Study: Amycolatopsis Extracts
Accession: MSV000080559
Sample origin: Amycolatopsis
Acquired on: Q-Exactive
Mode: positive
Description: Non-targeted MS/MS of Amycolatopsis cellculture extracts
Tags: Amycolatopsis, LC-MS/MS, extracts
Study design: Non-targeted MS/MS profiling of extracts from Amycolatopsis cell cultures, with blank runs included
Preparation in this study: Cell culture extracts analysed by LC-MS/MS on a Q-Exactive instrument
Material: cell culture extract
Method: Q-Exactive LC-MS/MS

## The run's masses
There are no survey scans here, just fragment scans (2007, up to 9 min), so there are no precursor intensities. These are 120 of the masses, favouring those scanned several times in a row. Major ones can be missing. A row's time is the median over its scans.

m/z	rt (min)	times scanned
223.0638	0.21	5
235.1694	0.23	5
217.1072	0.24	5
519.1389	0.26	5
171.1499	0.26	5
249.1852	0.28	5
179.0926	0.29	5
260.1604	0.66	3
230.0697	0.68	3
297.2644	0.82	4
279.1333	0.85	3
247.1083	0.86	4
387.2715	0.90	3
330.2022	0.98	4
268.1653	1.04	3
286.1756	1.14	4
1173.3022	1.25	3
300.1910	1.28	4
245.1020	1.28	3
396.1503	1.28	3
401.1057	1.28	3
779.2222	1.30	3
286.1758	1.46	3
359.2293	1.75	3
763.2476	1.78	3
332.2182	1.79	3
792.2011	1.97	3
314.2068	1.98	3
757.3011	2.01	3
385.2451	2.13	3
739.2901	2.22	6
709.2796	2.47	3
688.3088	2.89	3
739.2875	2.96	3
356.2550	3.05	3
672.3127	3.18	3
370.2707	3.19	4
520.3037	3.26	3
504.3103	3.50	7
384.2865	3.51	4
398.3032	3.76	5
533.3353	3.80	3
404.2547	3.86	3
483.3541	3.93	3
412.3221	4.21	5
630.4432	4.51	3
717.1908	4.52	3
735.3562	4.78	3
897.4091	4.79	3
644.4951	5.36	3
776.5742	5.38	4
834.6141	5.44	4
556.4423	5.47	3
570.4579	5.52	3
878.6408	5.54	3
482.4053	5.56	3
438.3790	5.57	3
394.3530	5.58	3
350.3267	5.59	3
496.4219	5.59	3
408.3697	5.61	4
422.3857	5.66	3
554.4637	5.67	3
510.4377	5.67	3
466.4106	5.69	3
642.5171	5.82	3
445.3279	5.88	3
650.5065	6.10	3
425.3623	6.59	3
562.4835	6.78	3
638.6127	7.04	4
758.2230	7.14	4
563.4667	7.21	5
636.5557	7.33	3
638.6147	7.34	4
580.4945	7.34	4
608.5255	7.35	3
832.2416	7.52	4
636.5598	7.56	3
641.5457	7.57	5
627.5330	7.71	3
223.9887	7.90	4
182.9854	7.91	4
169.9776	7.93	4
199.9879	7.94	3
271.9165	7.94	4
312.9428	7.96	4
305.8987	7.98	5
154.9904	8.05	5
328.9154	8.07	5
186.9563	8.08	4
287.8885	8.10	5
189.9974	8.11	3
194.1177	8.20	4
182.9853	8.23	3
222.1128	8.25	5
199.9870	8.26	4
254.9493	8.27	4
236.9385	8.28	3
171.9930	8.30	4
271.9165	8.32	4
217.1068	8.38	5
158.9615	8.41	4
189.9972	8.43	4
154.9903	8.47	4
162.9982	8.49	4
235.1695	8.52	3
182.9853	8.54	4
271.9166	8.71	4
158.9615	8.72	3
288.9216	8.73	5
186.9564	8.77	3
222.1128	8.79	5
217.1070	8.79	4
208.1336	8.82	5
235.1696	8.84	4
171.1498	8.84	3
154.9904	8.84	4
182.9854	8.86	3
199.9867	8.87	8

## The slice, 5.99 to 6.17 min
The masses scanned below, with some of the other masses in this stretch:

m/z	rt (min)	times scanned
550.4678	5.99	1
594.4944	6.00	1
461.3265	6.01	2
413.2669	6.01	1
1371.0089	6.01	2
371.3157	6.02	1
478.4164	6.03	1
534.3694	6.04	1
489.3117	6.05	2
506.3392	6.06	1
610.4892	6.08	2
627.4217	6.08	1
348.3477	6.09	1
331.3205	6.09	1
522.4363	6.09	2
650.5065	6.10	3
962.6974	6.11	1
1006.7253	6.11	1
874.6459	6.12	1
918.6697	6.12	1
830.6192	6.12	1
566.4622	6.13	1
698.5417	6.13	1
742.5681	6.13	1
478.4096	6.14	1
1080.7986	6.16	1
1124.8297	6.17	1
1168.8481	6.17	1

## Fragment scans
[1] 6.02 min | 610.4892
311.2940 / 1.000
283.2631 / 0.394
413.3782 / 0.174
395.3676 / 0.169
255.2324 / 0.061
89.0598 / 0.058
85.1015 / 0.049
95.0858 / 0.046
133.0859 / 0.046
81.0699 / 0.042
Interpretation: [M+NH4]+ of C32H64O9; a weak lead is CCCCCCCCCCCCCCCCCCOCCOCCOCCOCCOCCOCCOCC(=O)O or something close to it. A better scan would help confirm this. Estimated probability 0.60.

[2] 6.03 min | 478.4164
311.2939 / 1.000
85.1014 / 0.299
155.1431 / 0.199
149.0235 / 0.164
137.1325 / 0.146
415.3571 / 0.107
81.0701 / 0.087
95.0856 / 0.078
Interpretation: Low-mass fragments fit 137.1325 C10H17+, 95.0856 C7H11+, 85.1014 C6H13+, 81.0701 C6H9+.

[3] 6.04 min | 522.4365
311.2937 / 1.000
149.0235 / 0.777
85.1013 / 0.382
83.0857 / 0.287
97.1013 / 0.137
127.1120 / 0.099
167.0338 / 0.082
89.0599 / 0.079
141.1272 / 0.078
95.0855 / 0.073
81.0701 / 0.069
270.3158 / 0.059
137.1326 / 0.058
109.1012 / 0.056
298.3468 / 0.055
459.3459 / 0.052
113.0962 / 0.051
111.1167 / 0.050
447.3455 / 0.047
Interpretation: Composition C28H60NO7+; not identified further.

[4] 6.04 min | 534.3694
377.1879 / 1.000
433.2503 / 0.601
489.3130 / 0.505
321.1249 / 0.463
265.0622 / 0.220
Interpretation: Losses from the precursor: C2H7N to 489.3130. Tentative formulas, best first: C33H48N3O3+ 0.19.

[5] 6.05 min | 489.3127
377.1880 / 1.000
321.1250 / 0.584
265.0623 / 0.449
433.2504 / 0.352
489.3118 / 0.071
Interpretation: C29H46O4P+; most likely C29H45O4P as [M+H]+. No structure assigned. Estimated probability 0.95. Class: Organic phosphoric acids and derivatives.

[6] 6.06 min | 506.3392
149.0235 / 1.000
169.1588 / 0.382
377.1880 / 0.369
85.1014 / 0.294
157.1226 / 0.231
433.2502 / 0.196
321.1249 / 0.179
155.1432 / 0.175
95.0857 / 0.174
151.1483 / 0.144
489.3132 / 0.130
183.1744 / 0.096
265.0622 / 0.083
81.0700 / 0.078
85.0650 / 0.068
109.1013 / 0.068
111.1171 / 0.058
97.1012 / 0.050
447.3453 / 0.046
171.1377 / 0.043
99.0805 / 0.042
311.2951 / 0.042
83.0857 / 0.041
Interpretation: Elutes with scan 5, and together they fit one molecule, C29H45O4P, as [M+H]+ there and [M+NH4]+ here. So this ion is probably C29H49NO4P+.

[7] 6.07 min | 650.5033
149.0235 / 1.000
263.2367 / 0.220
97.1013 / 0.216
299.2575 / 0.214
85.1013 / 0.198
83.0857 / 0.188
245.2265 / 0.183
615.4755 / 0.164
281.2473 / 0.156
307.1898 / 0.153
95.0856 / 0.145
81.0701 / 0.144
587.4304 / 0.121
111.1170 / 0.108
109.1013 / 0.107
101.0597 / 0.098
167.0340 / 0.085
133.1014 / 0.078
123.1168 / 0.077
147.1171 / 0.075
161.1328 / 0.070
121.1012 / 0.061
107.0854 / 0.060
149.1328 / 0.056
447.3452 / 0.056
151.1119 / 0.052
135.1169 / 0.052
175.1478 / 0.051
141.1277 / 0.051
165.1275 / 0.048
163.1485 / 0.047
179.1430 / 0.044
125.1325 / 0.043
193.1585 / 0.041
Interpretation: Low-mass fragments fit 97.1013 C7H13+, 95.0856 C7H11+, 85.1013 C6H13+, 83.0857 C6H11+, 81.0701 C6H9+.

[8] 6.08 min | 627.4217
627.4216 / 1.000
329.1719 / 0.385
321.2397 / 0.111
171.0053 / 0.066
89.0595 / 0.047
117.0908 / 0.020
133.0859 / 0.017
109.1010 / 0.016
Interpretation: Low-mass fragments fit 89.0595 C4H9O2+. Tentative formulas, best first: C36H60NaO7+ 0.22.

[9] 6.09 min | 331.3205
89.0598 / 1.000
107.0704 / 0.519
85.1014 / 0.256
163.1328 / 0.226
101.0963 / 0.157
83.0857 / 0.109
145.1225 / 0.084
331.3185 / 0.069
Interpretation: [M+H]+ of C20H42O3; a weak lead is 1-[2-(2-butoxyethoxy)ethoxy]dodecane, CCCCCCCCCCCCOCCOCCOCCCC or something close to it. Estimated probability 0.51. Class: Organooxygen compounds.
Chance of each structure for C20H42O3 [M+H]+: 1-[2-(2-butoxyethoxy)ethoxy]dodecane, CCCCCCCCCCCCOCCOCCOCCCC 30% | 2-(2-hexadecoxyethoxy)ethanol, CCCCCCCCCCCCCCCCOCCOCCO 4% | something else 66%

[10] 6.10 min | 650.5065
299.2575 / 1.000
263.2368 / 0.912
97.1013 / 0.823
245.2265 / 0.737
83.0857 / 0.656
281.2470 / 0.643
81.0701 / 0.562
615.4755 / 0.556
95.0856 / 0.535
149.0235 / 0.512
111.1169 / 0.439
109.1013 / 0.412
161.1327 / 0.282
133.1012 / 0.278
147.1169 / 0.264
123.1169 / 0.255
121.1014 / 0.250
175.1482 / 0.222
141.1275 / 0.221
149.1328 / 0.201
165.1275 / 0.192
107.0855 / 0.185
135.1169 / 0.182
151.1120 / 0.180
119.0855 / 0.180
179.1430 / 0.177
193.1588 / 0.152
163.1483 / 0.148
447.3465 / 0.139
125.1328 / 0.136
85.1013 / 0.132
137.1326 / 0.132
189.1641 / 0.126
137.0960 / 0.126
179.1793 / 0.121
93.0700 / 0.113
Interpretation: Low-mass fragments fit 111.1169 C8H15+, 97.1013 C7H13+, 95.0856 C7H11+, 83.0857 C6H11+, 81.0701 C6H9+.

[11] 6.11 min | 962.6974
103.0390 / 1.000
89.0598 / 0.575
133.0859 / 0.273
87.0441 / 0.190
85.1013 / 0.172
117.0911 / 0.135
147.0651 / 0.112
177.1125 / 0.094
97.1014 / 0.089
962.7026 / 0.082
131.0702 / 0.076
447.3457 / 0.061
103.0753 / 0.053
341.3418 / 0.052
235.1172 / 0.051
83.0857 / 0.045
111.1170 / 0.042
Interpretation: C48H100NO17+; most likely C48H96O17 as [M+NH4]+. No structure assigned. Estimated probability 0.86.
Chance of each structure for C48H96O17 [M+NH4]+: CCCCCCCCCCCCCCCCCCOCCOCCOCCOCCOCCOCCOCCOCCOCCOCCOCCOCCOCCOCCOCC(=O)O (in silico) 12% | something else 88%

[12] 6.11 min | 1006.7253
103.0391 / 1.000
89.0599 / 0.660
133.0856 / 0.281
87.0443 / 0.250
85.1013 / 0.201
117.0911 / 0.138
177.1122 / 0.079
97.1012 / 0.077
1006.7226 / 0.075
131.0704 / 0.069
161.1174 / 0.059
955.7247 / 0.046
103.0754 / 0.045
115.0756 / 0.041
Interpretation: C50H104NO18+; most likely C50H100O18 as [M+NH4]+. No structure assigned. Estimated probability 0.84.
Chance of each structure for C50H100O18 [M+NH4]+: CCCCCCCCCCCCCCCCCCOCCOCCOCCOCCOCCOCCOCCOCCOCCOCCOCCOCCOCCOCCOCCOCC(=O)O (in silico) 13% | something else 87%

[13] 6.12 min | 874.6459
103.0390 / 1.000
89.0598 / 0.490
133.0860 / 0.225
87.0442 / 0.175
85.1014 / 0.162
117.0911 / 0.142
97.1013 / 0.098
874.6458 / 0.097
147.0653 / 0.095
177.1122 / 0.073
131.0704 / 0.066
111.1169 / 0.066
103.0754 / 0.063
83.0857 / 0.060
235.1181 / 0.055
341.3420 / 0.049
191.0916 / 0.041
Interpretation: Tentative composition C44H92NO15+. Estimated probability 0.56.
Chance of each structure for C44H88O15 [M+NH4]+: CCCCCCCCCCCCCCCCCCOCCOCCOCCOCCOCCOCCOCCOCCOCCOCCOCCOCCOCC(=O)O 44% | something else 56%

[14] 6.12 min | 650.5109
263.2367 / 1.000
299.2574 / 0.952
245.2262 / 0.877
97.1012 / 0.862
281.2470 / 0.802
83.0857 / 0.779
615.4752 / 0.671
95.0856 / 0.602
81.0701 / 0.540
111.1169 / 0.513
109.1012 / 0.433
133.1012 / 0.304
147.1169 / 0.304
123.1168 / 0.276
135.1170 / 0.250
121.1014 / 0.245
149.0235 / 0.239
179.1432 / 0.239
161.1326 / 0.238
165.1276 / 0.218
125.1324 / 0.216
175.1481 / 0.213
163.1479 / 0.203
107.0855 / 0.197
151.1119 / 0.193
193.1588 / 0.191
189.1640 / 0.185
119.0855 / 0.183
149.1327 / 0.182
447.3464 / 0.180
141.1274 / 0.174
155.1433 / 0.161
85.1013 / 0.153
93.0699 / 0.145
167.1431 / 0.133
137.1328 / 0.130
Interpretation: Losses from the precursor: H2O + NH3 to 615.4752. Low-mass fragments fit 111.1169 C8H15+, 97.1012 C7H13+, 95.0856 C7H11+, 83.0857 C6H11+, 81.0701 C6H9+. Tentative formulas, best first: C35H73NO7P+ 0.41; C37H68N3O6+ 0.14.

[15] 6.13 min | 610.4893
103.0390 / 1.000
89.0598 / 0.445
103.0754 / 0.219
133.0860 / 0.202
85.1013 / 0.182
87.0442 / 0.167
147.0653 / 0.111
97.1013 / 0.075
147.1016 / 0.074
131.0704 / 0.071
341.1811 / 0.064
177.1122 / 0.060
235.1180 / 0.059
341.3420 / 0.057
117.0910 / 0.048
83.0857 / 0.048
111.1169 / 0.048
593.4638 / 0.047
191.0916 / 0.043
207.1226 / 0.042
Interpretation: [M+NH4]+ of C32H64O9; a weak lead is CCCCCCCCCCCCCCCCCCOCCOCCOCCOCCOCCOCCOCC(=O)O or something close to it. Estimated probability 0.66. Class: Carboxylic acids and derivatives.

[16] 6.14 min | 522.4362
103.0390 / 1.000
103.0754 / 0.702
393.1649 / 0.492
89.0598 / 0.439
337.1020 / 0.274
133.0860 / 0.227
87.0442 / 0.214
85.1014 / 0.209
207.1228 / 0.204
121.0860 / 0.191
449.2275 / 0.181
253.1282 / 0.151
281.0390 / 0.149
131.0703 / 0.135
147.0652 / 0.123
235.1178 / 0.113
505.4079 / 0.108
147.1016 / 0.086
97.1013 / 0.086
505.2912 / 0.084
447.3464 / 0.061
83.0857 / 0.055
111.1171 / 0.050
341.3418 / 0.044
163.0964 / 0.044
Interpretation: Losses from the precursor: NH3 to 505.4079. [M+NH4]+ of C28H56O7; a weak lead is CCCCCCCCCCCCCCCCCCOCCOCCOCCOCCOCC(=O)O or something close to it. Estimated probability 0.50.
Chance of each structure for C28H56O7 [M+NH4]+: CCCCCCCCCCCCCCCCCCOCCOCCOCCOCCOCC(=O)O 34% | something else 66%

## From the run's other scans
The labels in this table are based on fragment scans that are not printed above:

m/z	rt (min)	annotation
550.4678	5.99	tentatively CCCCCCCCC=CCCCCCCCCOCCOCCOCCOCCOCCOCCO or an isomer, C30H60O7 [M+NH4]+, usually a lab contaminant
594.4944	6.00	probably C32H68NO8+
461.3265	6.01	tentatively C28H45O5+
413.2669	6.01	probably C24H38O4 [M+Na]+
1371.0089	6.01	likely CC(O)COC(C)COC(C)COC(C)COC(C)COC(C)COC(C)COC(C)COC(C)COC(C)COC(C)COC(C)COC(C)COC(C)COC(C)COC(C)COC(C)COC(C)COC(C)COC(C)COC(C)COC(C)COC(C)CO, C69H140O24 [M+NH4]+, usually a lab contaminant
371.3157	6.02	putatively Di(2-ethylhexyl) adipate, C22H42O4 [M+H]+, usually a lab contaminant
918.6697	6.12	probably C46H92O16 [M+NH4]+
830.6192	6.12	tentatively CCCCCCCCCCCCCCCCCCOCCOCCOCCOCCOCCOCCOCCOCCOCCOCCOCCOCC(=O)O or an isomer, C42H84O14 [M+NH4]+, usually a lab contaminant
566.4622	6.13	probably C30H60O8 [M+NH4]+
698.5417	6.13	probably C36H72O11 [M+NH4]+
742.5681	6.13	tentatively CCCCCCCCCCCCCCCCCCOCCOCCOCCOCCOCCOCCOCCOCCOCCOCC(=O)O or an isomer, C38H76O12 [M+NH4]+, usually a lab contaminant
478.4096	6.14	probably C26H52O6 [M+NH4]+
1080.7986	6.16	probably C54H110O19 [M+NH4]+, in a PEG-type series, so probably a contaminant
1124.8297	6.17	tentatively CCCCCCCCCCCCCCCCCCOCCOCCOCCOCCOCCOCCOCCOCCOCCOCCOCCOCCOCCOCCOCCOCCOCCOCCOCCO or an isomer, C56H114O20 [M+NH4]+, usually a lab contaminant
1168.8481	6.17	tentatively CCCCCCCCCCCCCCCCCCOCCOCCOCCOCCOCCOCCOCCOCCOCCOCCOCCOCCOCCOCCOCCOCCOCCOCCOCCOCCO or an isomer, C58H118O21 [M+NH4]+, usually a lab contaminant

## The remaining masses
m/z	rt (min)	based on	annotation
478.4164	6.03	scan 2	unknown
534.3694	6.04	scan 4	unknown
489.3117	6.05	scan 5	probably C29H45O4P [M+H]+
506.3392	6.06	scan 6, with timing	probably [M+NH4]+ of the molecule that gives 489.3117 (C29H45O4P)
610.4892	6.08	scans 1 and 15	tentatively CCCCCCCCCCCCCCCCCCOCCOCCOCCOCCOCCOCCOCC(=O)O or an isomer, C32H64O9 [M+NH4]+, usually a lab contaminant
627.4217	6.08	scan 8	unknown
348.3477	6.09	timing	probably [M+NH4]+ of the molecule that gives 331.3205 (tentatively 1-[2-(2-butoxyethoxy)ethoxy]dodecane or an isomer), usually a lab contaminant
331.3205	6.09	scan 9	tentatively 1-[2-(2-butoxyethoxy)ethoxy]dodecane or an isomer, C20H42O3 [M+H]+, usually a lab contaminant
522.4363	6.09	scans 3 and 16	tentatively CCCCCCCCCCCCCCCCCCOCCOCCOCCOCCOCC(=O)O or an isomer, C28H56O7 [M+NH4]+, usually a lab contaminant
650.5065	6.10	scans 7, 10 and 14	unknown
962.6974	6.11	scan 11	probably C48H96O17 [M+NH4]+
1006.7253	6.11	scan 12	probably C50H100O18 [M+NH4]+
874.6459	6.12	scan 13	tentatively C44H92NO15+

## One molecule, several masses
- At 6.05 min, 2 masses probably come from one molecule, C29H45O4P: 489.3117 [M+H]+ and 506.3392 [M+NH4]+.
- At 6.09 min, 2 masses probably come from one molecule, tentatively 1-[2-(2-butoxyethoxy)ethoxy]dodecane or an isomer (C20H42O3), usually a lab contaminant: 331.3205 [M+H]+ and 348.3477 [M+NH4]+.